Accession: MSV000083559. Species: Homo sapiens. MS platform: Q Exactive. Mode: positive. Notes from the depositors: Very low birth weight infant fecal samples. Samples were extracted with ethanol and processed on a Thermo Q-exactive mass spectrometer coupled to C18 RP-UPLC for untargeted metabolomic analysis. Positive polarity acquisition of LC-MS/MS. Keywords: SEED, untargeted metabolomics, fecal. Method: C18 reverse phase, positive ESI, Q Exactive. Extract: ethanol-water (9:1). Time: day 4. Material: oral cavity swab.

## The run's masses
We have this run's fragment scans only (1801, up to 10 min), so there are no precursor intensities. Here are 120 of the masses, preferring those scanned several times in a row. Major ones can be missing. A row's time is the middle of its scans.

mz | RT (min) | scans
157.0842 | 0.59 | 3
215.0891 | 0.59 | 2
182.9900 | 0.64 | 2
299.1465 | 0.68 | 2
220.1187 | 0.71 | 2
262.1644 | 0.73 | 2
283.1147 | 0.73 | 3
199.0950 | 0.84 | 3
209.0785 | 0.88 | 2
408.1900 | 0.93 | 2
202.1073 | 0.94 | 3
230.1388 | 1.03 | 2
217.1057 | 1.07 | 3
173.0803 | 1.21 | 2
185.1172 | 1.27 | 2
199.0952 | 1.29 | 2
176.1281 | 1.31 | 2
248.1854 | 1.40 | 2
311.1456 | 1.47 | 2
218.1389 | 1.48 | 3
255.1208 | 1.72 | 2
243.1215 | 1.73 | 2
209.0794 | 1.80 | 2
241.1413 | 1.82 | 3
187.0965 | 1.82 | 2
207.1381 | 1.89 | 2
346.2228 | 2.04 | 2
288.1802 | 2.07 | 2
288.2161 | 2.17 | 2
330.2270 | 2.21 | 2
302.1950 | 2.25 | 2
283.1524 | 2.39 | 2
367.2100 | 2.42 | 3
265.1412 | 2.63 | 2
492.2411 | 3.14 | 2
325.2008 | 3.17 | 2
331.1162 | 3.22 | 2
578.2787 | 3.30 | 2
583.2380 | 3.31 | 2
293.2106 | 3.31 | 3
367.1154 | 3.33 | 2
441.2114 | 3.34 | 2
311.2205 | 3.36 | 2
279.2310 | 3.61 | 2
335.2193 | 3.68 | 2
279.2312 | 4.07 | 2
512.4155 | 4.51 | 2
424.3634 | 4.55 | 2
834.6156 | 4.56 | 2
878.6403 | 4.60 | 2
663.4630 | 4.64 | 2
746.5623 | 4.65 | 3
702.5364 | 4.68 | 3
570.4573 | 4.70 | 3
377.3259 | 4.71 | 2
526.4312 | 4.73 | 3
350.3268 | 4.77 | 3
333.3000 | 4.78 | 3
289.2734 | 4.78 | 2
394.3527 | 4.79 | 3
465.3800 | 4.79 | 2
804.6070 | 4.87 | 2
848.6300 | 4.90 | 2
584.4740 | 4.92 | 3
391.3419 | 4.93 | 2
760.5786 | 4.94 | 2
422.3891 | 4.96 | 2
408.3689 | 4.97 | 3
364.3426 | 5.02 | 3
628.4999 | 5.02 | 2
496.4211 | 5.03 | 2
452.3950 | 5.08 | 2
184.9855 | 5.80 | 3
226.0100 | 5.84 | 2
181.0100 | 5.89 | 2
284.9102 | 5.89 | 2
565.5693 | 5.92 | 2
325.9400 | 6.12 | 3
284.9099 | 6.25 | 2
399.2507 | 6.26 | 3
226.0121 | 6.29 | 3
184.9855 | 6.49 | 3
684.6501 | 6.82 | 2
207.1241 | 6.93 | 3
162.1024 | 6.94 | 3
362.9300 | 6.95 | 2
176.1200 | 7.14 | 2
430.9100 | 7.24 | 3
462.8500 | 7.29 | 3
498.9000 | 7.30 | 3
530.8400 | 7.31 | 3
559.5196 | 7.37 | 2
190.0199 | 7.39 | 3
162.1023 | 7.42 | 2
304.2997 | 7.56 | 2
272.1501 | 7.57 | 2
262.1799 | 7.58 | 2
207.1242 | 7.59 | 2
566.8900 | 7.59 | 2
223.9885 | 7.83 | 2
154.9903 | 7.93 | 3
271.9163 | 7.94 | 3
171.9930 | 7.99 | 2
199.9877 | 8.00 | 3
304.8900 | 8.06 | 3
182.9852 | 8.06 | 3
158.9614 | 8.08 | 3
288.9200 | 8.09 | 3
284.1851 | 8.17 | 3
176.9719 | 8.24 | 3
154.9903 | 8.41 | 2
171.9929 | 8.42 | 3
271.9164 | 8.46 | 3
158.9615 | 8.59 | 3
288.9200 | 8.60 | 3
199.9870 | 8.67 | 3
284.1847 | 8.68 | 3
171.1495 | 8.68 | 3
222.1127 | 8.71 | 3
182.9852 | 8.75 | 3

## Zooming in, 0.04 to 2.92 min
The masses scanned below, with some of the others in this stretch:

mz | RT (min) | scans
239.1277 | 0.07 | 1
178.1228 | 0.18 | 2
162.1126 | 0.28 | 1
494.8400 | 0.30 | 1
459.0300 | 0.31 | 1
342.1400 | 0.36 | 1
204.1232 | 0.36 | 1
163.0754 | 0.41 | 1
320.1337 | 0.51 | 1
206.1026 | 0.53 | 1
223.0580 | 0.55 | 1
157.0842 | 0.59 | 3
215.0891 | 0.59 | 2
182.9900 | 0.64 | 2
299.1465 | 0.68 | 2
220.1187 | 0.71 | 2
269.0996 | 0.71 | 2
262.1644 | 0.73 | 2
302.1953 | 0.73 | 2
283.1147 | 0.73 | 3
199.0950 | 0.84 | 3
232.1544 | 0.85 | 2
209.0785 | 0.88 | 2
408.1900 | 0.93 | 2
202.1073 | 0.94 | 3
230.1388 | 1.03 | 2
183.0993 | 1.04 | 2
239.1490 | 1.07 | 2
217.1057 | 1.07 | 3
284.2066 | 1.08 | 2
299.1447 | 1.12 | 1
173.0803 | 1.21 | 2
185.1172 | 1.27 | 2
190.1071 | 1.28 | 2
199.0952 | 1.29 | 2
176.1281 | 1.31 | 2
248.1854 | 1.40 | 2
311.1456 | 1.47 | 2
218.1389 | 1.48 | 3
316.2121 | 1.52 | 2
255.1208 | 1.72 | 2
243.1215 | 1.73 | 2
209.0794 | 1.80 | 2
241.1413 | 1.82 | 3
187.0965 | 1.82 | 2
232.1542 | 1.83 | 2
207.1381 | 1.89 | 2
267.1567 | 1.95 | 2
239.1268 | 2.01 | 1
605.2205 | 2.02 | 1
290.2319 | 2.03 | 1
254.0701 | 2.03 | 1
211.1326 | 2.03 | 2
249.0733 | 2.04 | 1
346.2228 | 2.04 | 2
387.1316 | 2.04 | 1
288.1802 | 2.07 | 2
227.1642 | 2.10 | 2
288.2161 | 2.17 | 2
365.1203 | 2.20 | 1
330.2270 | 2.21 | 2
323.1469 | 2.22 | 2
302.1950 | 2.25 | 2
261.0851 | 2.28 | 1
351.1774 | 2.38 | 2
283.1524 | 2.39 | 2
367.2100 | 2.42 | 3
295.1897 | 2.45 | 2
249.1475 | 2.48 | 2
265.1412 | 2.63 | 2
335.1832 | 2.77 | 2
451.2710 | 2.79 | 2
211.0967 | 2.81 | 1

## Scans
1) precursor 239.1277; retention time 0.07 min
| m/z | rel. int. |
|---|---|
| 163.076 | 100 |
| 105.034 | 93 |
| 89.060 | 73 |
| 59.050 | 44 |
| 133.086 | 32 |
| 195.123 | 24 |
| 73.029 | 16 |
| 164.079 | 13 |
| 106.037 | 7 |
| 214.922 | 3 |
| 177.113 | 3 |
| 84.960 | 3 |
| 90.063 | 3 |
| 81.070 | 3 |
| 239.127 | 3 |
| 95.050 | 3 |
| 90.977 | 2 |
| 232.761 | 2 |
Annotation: C13H19O4+; most likely C13H18O4 as [M+H]+. No structure assigned.
Possible structures for C13H18O4 [M+H]+ (probability): 2-[2-(2-methoxyethoxy)ethoxy]-1-phenylethanone, COCCOCCOCC(=O)c1ccccc1, p=0.14; 1-(2-hydroxypropoxy)propan-2-yl benzoate, CC(O)COCC(C)OC(=O)c1ccccc1, p=0.09; something else, p=0.77
Fragment ions: 59.050 C3H7O+; 73.029 C3H5O2+; 89.060 C4H9O2+; 105.034 C7H5O+; 133.086 C6H13O3+; 163.076 C10H11O2+ (loss of C3H8O2); 239.127 precursor

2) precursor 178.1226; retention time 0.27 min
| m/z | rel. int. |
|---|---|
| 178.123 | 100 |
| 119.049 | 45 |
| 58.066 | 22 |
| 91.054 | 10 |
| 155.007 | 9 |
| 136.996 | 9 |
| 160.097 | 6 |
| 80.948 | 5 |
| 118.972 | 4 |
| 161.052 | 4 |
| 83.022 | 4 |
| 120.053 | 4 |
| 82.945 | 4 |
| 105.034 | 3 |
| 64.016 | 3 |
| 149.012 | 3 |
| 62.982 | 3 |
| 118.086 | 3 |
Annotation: C11H16NO+; most likely C11H15NO as [M+H]+. No structure assigned.
Fragment ions: 58.066 C3H8N+; 91.054 C7H7+ (loss of C4H9NO); 105.034 C7H5O+ (loss of C4H11N); 119.049 C8H7O+ (loss of C3H9N); 178.123 precursor

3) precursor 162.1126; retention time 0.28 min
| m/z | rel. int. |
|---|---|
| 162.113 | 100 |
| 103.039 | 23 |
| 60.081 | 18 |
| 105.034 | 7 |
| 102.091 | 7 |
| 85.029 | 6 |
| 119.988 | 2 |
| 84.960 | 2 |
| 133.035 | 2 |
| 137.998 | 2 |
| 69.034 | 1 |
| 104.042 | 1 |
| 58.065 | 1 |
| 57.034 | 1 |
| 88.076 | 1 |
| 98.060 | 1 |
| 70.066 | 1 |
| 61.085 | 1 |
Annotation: Ion formula C7H16NO3+; adduct and structure open.
Fragment ions: 60.081 C3H10N+; 69.034 C4H5O+; 85.029 C4H5O2+; 102.091 C5H12NO+ (loss of C2H4O2); 103.039 C4H7O3+ (loss of C3H9N); 162.113 precursor

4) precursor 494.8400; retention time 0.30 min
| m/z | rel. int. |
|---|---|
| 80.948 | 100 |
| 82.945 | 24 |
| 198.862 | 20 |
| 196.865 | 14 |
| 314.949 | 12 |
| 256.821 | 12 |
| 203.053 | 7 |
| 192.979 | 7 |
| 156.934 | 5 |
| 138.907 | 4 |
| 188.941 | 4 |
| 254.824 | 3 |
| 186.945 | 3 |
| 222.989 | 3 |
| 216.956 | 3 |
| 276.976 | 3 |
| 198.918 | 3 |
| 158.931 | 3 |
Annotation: Reads as inorganic or metal-containing ion.

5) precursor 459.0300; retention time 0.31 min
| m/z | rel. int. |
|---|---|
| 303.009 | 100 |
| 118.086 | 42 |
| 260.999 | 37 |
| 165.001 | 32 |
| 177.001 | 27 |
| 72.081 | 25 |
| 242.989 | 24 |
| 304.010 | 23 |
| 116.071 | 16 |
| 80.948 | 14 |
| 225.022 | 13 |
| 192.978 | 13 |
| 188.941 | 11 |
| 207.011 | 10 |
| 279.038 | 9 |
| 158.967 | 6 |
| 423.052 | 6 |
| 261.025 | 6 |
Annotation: By mass alone: 118.086 C5H12NO2+, 116.071 C5H10NO2+, 72.081 C4H10N+. No formula scored well. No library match.

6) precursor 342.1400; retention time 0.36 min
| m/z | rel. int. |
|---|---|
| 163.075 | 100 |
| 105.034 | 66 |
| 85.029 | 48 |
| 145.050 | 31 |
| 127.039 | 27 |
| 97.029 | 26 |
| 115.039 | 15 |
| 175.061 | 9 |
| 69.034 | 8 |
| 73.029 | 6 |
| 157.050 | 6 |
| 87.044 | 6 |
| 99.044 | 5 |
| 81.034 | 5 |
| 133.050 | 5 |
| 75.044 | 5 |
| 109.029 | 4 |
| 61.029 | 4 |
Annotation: C12H24NO10+; most likely C12H20O10 as [M+NH4]+. No structure assigned.
Fragment ions: 69.034 C4H5O+; 73.029 C3H5O2+; 75.044 C3H7O2+; 81.034 C5H5O+; 85.029 C4H5O2+; 87.044 C4H7O2+; 97.029 C5H5O2+; 99.044 C5H7O2+; 105.034 C7H5O+; 109.029 C6H5O2+; 115.039 C5H7O3+; 127.039 C6H7O3+; 133.050 C5H9O4+; 145.050 C6H9O4+; 157.050 C7H9O4+; 163.075 C10H11O2+; 175.061 C7H11O5+

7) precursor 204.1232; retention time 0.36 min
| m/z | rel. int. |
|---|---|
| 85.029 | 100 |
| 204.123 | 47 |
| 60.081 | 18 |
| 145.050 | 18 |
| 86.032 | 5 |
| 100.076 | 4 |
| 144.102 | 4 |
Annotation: Level 2: Acetylcarnitine | C9H18NO4 | [M]+ | C(C(=O)O)C(C[N+](C)(C)C)OC(C)=O In shorthand, CAR 2:0.
Fragment ions: 60.081 C3H10N+ protonated trimethylamine; 85.029 C4H5O2+ acylcarnitine marker; 144.102 C7H14NO2+ (loss of C2H4O2); 145.050 C6H9O4+ (loss of C3H9N); 204.123 precursor

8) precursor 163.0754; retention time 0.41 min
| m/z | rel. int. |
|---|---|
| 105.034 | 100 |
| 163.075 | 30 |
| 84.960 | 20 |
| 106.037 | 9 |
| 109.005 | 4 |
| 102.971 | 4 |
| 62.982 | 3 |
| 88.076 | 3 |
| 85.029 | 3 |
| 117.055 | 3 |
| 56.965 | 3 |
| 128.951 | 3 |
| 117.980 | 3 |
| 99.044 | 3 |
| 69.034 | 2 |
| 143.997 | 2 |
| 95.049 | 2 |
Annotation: Ion formula C10H11O2+; adduct and structure open.
Fragment ions: 105.034 C7H5O+ (loss of C3H6O); 163.075 precursor

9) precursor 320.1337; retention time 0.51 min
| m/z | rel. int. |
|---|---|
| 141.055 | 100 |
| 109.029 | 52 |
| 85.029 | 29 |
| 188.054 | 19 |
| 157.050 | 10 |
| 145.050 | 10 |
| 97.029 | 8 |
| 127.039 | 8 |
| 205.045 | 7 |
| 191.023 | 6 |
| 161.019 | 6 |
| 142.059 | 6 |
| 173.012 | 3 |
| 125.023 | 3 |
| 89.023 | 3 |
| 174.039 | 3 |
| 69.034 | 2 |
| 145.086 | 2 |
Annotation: C13H22NO8+; most likely C13H18O8 as [M+NH4]+. No structure assigned. Class: Organooxygen compounds.
Possible structures for C13H18O8 [M+NH4]+ (probability): Methoxybenzenediol + O-Hex, COc1cc(O)ccc1OC1OC(CO)C(O)C(O)C1O, p=0.26; COc1cc(O)cc(OC2OC(CO)C(O)C(O)C2O)c1, p=0.13; Tachioside, COc1cc(OC2OC(CO)C(O)C(O)C2O)ccc1O, p=0.12; COc1ccc(O)c(OC2OC(CO)C(O)C(O)C2O)c1, p=0.07; COc1c(O)cccc1OC1OC(CO)C(O)C(O)C1O, p=0.06; something else, p=0.36
Fragment ions: 85.029 C4H5O2+; 97.029 C5H5O2+; 109.029 C6H5O2+; 127.039 C6H7O3+; 141.055 C7H9O3+; 145.050 C6H9O4+; 157.050 C7H9O4+

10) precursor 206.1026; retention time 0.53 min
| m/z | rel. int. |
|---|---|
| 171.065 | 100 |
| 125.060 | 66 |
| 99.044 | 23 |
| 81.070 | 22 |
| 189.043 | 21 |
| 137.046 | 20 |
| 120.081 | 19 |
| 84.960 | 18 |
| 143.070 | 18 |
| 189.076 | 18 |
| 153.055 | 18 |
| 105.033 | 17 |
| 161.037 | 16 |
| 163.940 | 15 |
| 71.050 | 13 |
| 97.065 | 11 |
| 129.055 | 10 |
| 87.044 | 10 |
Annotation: C8H16NO5+; most likely C8H12O5 as [M+NH4]+. No structure assigned.
Fragment ions: 71.050 C4H7O+; 81.070 C6H9+; 87.044 C4H7O2+; 97.065 C6H9O+; 99.044 C5H7O2+; 105.033 C7H5O+; 125.060 C7H9O2+; 129.055 C6H9O3+ (loss of C2H7NO2); 143.070 C7H11O3+ (loss of CH5NO2); 153.055 C8H9O3+ (loss of 2 H2O + NH3); 171.065 C8H11O4+ (loss of H2O + NH3); 189.076 C8H13O5+ (loss of NH3)

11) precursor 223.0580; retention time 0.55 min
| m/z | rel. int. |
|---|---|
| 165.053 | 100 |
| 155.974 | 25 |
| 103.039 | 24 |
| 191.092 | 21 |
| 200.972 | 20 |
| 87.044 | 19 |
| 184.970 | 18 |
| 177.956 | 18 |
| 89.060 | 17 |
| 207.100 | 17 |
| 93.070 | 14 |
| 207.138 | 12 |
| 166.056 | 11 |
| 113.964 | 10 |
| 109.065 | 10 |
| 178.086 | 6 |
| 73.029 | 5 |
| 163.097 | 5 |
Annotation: Ion formula C9H12NaO5+; adduct and structure open. Another ion of the same compound would help confirm this.
Fragment ions: 73.029 C3H5O2+; 87.044 C4H7O2+; 89.060 C4H9O2+; 93.070 C7H9+; 103.039 C4H7O3+; 109.065 C7H9O+; 165.053 C7H10NaO3+ (loss of C2H2O2)

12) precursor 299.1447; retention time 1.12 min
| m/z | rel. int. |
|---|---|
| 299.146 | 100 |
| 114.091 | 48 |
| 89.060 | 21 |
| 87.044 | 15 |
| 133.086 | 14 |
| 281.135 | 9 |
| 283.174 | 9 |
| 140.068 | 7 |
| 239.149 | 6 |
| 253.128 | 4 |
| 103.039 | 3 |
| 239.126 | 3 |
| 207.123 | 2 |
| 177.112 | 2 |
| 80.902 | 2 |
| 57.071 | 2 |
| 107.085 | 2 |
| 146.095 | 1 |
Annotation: Formula C10H22N2O8 ([M+H]+), rings plus double bonds: 1. No structure assigned.
Fragment ions: 87.044 C4H7O2+; 89.060 C4H9O2+; 103.039 C4H7O3+; 114.091 C6H12NO+; 133.086 C6H13O3+; 207.123 C9H19O5+ (loss of CH4N2O3); 281.135 C10H21N2O7+ (loss of H2O); 299.146 precursor

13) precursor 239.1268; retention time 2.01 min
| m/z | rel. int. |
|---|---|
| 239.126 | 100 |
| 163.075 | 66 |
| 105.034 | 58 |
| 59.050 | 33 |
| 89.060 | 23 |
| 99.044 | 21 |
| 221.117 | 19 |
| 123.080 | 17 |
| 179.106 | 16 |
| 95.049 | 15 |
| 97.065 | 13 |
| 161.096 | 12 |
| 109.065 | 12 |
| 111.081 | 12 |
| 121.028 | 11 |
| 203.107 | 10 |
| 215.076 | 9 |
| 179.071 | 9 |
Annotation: Losses from the precursor: H2O to 221.117, 2 H2O to 203.107, C2H4O2 to 179.106. Formula candidates: C13H19O4+, score 0.86. The first would be C13H18O4 as [M+H]+. If C13H19O4+: fragment formulas: 221.117 C13H17O3+, 203.107 C13H15O2+, 179.106 C11H15O2+, 179.071 C10H11O3+, 163.075 C10H11O2+, 161.096 C11H13O+, 123.080 C8H11O+, 121.028 C7H5O2+, 111.081 C7H11O+, 109.065 C7H9O+, 105.034 C7H5O+, 99.044 C5H7O2+, 97.065 C6H9O+, 95.049 C6H7O+, 89.060 C4H9O2+, 59.050 C3H7O+. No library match.

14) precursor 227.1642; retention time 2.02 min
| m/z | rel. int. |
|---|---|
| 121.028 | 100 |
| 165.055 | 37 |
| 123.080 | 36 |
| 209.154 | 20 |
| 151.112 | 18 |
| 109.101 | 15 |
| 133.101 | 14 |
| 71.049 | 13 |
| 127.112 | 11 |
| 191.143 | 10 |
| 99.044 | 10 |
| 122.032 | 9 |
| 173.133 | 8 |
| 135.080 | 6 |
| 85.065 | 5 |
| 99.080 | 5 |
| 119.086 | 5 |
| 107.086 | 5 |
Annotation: C13H23O3+; most likely C13H22O3 as [M+H]+. No structure assigned.

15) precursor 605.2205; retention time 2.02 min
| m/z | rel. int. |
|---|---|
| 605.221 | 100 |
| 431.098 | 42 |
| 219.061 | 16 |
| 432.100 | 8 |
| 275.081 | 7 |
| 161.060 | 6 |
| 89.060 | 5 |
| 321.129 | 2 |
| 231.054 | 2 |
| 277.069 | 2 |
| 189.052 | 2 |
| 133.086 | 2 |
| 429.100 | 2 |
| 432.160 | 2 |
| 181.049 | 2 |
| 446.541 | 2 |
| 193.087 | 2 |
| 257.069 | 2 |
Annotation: Ion formula C28H38NaO13+; adduct and structure open. This scan alone may not settle the call.

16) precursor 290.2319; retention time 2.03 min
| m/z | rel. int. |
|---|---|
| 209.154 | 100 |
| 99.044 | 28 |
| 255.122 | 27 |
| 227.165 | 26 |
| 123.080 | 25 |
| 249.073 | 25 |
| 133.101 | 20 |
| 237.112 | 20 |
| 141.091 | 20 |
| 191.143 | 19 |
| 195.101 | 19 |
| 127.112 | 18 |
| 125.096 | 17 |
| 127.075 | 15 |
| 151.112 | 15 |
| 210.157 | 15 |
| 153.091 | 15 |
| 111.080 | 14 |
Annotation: C15H32NO4+; most likely C15H28O4 as [M+NH4]+. No structure assigned.
Fragment ions: 99.044 C5H7O2+; 111.080 C7H11O+; 123.080 C8H11O+; 125.096 C8H13O+; 127.075 C7H11O2+; 127.112 C8H15O+; 133.101 C10H13+; 141.091 C8H13O2+; 151.112 C10H15O+; 153.091 C9H13O2+; 191.143 C13H19O+; 209.154 C13H21O2+; 227.165 C13H23O3+

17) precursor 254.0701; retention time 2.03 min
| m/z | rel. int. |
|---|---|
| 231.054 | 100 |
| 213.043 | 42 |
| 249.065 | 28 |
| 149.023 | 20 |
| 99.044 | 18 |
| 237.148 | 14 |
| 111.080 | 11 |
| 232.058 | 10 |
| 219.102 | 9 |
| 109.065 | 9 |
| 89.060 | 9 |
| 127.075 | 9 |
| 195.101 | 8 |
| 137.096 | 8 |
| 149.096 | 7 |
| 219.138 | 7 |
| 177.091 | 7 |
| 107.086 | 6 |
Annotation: Reads as metal adduct ion.

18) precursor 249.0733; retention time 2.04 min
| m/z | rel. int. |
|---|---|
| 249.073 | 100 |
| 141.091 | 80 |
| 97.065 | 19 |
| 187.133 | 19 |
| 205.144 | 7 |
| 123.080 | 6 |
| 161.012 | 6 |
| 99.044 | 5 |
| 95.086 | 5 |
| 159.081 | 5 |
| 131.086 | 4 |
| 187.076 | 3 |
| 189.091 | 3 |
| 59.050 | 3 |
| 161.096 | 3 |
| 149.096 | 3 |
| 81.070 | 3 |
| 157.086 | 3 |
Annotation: C11H14NaO5+; most likely C11H14O5 as [M+Na]+. No structure assigned. This scan alone may not settle the call.
Fragment ions: 95.086 C7H11+; 97.065 C6H9O+; 99.044 C5H7O2+; 123.080 C8H11O+; 131.086 C10H11+; 141.091 C8H13O2+; 249.073 precursor

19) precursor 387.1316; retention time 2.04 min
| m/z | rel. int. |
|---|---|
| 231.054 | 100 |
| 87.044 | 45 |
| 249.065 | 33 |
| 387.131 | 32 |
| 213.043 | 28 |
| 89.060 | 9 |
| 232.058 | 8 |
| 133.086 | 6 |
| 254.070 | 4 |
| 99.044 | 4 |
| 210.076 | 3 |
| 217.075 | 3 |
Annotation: By mass alone: 89.060 C4H9O2+, 87.044 C4H7O2+. No formula scored well. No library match.

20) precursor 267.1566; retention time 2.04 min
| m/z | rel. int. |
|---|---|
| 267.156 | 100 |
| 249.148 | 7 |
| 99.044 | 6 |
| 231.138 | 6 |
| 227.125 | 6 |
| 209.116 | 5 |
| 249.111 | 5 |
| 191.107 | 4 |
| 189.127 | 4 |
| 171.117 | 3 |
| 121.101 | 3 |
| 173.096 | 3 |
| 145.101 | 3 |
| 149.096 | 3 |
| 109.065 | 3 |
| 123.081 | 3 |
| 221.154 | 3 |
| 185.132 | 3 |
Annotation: Best ion formula, uncertain: C13H24NaO4+. This scan alone may not settle the call.
Fragment ions: 99.044 C5H7O2+; 109.065 C7H9O+; 121.101 C9H13+; 123.081 C8H11O+; 145.101 C11H13+; 149.096 C10H13O+; 171.117 C13H15+; 189.127 C13H17O+; 209.116 C10H18NaO3+ (loss of C3H6O); 227.125 C10H20NaO4+ (loss of C3H4); 267.156 precursor

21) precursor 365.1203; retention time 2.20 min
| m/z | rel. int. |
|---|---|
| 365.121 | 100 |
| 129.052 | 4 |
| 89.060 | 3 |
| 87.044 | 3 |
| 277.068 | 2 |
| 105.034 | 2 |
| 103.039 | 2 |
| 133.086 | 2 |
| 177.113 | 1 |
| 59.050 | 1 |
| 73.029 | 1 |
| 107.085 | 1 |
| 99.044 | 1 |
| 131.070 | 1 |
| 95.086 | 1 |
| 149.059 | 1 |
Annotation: C16H22NaO8+; most likely C16H22O8 as [M+Na]+. No structure assigned. Class: Benzene and substituted derivatives.
Fragment ions: 59.050 C3H7O+; 73.029 C3H5O2+; 87.044 C4H7O2+; 89.060 C4H9O2+; 95.086 C7H11+; 99.044 C5H7O2+; 103.039 C4H7O3+; 105.034 C7H5O+; 107.085 C8H11+; 129.052 C4H10NaO3+; 131.070 C6H11O3+; 133.086 C6H13O3+; 149.059 C9H9O2+; 177.113 C8H17O4+; 277.068 C12H14NaO6+ (loss of C4H8O2); 365.121 precursor

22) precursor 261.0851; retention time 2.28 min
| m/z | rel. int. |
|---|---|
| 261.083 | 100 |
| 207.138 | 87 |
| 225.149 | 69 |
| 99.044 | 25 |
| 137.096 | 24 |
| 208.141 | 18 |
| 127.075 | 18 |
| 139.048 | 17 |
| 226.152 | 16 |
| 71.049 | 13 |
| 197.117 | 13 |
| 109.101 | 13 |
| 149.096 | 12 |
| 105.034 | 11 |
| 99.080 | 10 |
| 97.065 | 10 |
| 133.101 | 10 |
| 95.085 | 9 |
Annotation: By mass alone: 137.096 C9H13O+, 127.075 C7H11O2+, 109.101 C8H13+, 99.080 C6H11O+, 99.044 C5H7O2+, 97.065 C6H9O+, 95.085 C7H11+, 71.049 C4H7O+. No formula scored well. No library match.

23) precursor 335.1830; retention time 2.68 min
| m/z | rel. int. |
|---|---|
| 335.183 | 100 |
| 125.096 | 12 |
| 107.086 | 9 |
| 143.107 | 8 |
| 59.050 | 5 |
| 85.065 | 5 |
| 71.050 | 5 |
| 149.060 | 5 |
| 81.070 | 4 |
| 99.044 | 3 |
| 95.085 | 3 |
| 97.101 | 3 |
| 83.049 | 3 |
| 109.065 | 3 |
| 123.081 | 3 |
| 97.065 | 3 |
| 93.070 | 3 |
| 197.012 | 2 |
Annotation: C17H28NaO5+; most likely C17H28O5 as [M+Na]+. No structure assigned. This scan alone may not settle the call.
Fragment ions: 59.050 C3H7O+; 71.050 C4H7O+; 81.070 C6H9+; 83.049 C5H7O+; 85.065 C5H9O+; 93.070 C7H9+; 95.085 C7H11+; 97.065 C6H9O+; 97.101 C7H13+; 99.044 C5H7O2+; 107.086 C8H11+; 109.065 C7H9O+; 123.081 C8H11O+; 125.096 C8H13O+; 143.107 C8H15O2+; 149.060 C9H9O2+; 335.183 precursor

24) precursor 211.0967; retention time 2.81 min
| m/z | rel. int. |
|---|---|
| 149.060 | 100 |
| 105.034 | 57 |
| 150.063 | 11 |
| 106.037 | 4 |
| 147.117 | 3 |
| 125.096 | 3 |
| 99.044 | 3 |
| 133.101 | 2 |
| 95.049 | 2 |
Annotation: Tentatively 2-(2-Hydroxyethoxy)ethyl benzoate, O=C(OCCOCCO)c1ccccc1 or a related isomer (C11H14O4, [M+H]+). Class: Benzene and substituted derivatives.
Possible structures for C11H14O4 [M+H]+ (probability): 2-(2-Hydroxyethoxy)ethyl benzoate, O=C(OCCOCCO)c1ccccc1, p=0.44; something else, p=0.56
Fragment ions: 105.034 C7H5O+; 149.060 C9H9O2+ (loss of C2H6O2)

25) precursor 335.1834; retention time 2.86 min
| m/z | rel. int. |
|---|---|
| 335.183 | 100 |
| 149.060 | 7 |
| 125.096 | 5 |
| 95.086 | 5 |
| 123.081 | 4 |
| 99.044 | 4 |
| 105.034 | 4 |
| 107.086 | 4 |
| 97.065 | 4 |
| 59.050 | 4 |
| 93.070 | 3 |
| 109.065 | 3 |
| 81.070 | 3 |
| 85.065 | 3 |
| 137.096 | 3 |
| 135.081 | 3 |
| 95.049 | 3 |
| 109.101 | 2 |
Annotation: Best ion formula, uncertain: C17H28NaO5+. This scan alone may not settle the call.
Possible structures for C17H28O5 [M+Na]+ (probability): Arteether, CCOC1OC2OC3(C)CCC4C(C)CCC(C1C)C24OO3, p=0.06; C=CCC1(C)C2OC(C)(C)OC2OC1(C)C1COC(C)(C)O1, p=0.04; something else, p=0.90
Fragment ions: 59.050 C3H7O+; 81.070 C6H9+; 85.065 C5H9O+; 93.070 C7H9+; 95.049 C6H7O+; 95.086 C7H11+; 97.065 C6H9O+; 99.044 C5H7O2+; 105.034 C7H5O+; 107.086 C8H11+; 109.065 C7H9O+; 109.101 C8H13+; 123.081 C8H11O+; 125.096 C8H13O+; 135.081 C9H11O+; 137.096 C9H13O+; 149.060 C9H9O2+; 335.183 precursor

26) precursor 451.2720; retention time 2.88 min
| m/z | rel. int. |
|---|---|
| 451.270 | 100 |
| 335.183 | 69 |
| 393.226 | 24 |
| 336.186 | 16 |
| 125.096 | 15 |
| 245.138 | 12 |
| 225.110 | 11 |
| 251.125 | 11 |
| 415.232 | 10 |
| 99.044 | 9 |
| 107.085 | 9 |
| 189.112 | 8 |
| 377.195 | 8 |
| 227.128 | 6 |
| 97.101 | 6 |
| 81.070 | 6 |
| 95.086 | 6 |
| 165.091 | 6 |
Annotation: Best ion formula, uncertain: C21H40NO9+. The selected precursor is its M+1 isotope peak.

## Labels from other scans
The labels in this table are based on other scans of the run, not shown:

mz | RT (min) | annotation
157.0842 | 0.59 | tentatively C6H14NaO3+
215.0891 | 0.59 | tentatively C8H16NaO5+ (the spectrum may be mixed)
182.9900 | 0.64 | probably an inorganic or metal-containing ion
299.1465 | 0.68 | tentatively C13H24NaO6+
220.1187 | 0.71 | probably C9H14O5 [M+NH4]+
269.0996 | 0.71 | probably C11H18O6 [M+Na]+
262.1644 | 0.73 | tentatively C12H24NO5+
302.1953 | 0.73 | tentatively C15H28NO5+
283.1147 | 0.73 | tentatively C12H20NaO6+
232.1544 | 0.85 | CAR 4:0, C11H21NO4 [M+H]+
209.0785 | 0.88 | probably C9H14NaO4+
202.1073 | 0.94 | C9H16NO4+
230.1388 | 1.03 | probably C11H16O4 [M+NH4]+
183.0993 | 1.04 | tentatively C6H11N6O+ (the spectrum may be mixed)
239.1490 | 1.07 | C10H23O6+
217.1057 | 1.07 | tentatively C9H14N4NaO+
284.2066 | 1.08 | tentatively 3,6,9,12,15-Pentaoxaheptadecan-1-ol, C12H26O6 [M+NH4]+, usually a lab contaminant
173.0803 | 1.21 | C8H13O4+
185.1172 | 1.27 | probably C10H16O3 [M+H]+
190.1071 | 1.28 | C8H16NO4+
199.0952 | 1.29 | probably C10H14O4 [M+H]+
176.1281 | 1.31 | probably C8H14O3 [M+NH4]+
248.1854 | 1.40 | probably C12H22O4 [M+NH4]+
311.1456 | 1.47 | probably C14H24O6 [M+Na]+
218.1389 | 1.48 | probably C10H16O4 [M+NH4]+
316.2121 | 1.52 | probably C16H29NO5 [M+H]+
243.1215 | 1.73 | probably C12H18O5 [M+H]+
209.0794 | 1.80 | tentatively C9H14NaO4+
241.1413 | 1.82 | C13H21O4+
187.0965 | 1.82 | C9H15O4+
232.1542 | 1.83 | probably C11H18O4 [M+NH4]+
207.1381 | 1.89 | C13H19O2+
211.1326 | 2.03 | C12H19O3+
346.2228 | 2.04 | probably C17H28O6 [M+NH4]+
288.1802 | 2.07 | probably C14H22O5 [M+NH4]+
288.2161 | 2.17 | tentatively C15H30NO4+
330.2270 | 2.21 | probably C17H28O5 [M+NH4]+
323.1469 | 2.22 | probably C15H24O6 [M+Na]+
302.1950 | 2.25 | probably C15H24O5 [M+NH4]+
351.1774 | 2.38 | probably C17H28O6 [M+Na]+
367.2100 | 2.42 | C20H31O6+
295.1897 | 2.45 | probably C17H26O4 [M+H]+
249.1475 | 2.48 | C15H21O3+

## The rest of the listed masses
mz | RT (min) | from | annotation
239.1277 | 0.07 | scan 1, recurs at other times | probably C13H18O4 [M+H]+ (perhaps background, or a peak's tail)
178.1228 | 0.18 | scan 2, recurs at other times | probably C11H15NO [M+H]+ (perhaps background, or a peak's tail)
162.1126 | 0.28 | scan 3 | C7H16NO3+
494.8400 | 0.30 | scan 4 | probably an inorganic or metal-containing ion
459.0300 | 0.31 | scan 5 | not assigned
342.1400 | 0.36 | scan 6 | probably C12H20O10 [M+NH4]+
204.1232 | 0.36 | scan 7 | putatively Acetylcarnitine, C9H18NO4 [M]+
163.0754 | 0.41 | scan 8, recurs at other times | C10H11O2+ (perhaps background, or a peak's tail)
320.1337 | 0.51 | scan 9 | probably C13H18O8 [M+NH4]+
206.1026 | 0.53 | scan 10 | probably C8H12O5 [M+NH4]+
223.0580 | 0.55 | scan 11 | probably C9H12NaO5+
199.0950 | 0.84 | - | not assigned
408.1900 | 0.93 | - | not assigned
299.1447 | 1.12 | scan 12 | probably C10H22N2O8 [M+H]+
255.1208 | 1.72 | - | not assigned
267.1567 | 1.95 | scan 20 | tentatively C13H24NaO4+
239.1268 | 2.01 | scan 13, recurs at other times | not assigned (perhaps background, or a peak's tail)
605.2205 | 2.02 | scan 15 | probably C28H38NaO13+
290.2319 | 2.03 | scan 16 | probably C15H28O4 [M+NH4]+
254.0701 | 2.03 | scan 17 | probably a metal adduct ion
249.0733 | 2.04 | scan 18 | probably C11H14O5 [M+Na]+
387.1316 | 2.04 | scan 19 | not assigned
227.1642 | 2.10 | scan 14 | probably C13H22O3 [M+H]+
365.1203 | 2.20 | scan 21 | probably C16H22O8 [M+Na]+
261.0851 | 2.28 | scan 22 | not assigned
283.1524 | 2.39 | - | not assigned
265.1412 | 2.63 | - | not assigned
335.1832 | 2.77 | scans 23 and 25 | probably C17H28O5 [M+Na]+
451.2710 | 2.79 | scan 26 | perhaps an isotope peak of C21H40NO9+
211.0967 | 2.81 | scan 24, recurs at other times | tentatively 2-(2-Hydroxyethoxy)ethyl benzoate or an isomer, C11H14O4 [M+H]+, usually a lab contaminant (perhaps background, or a peak's tail)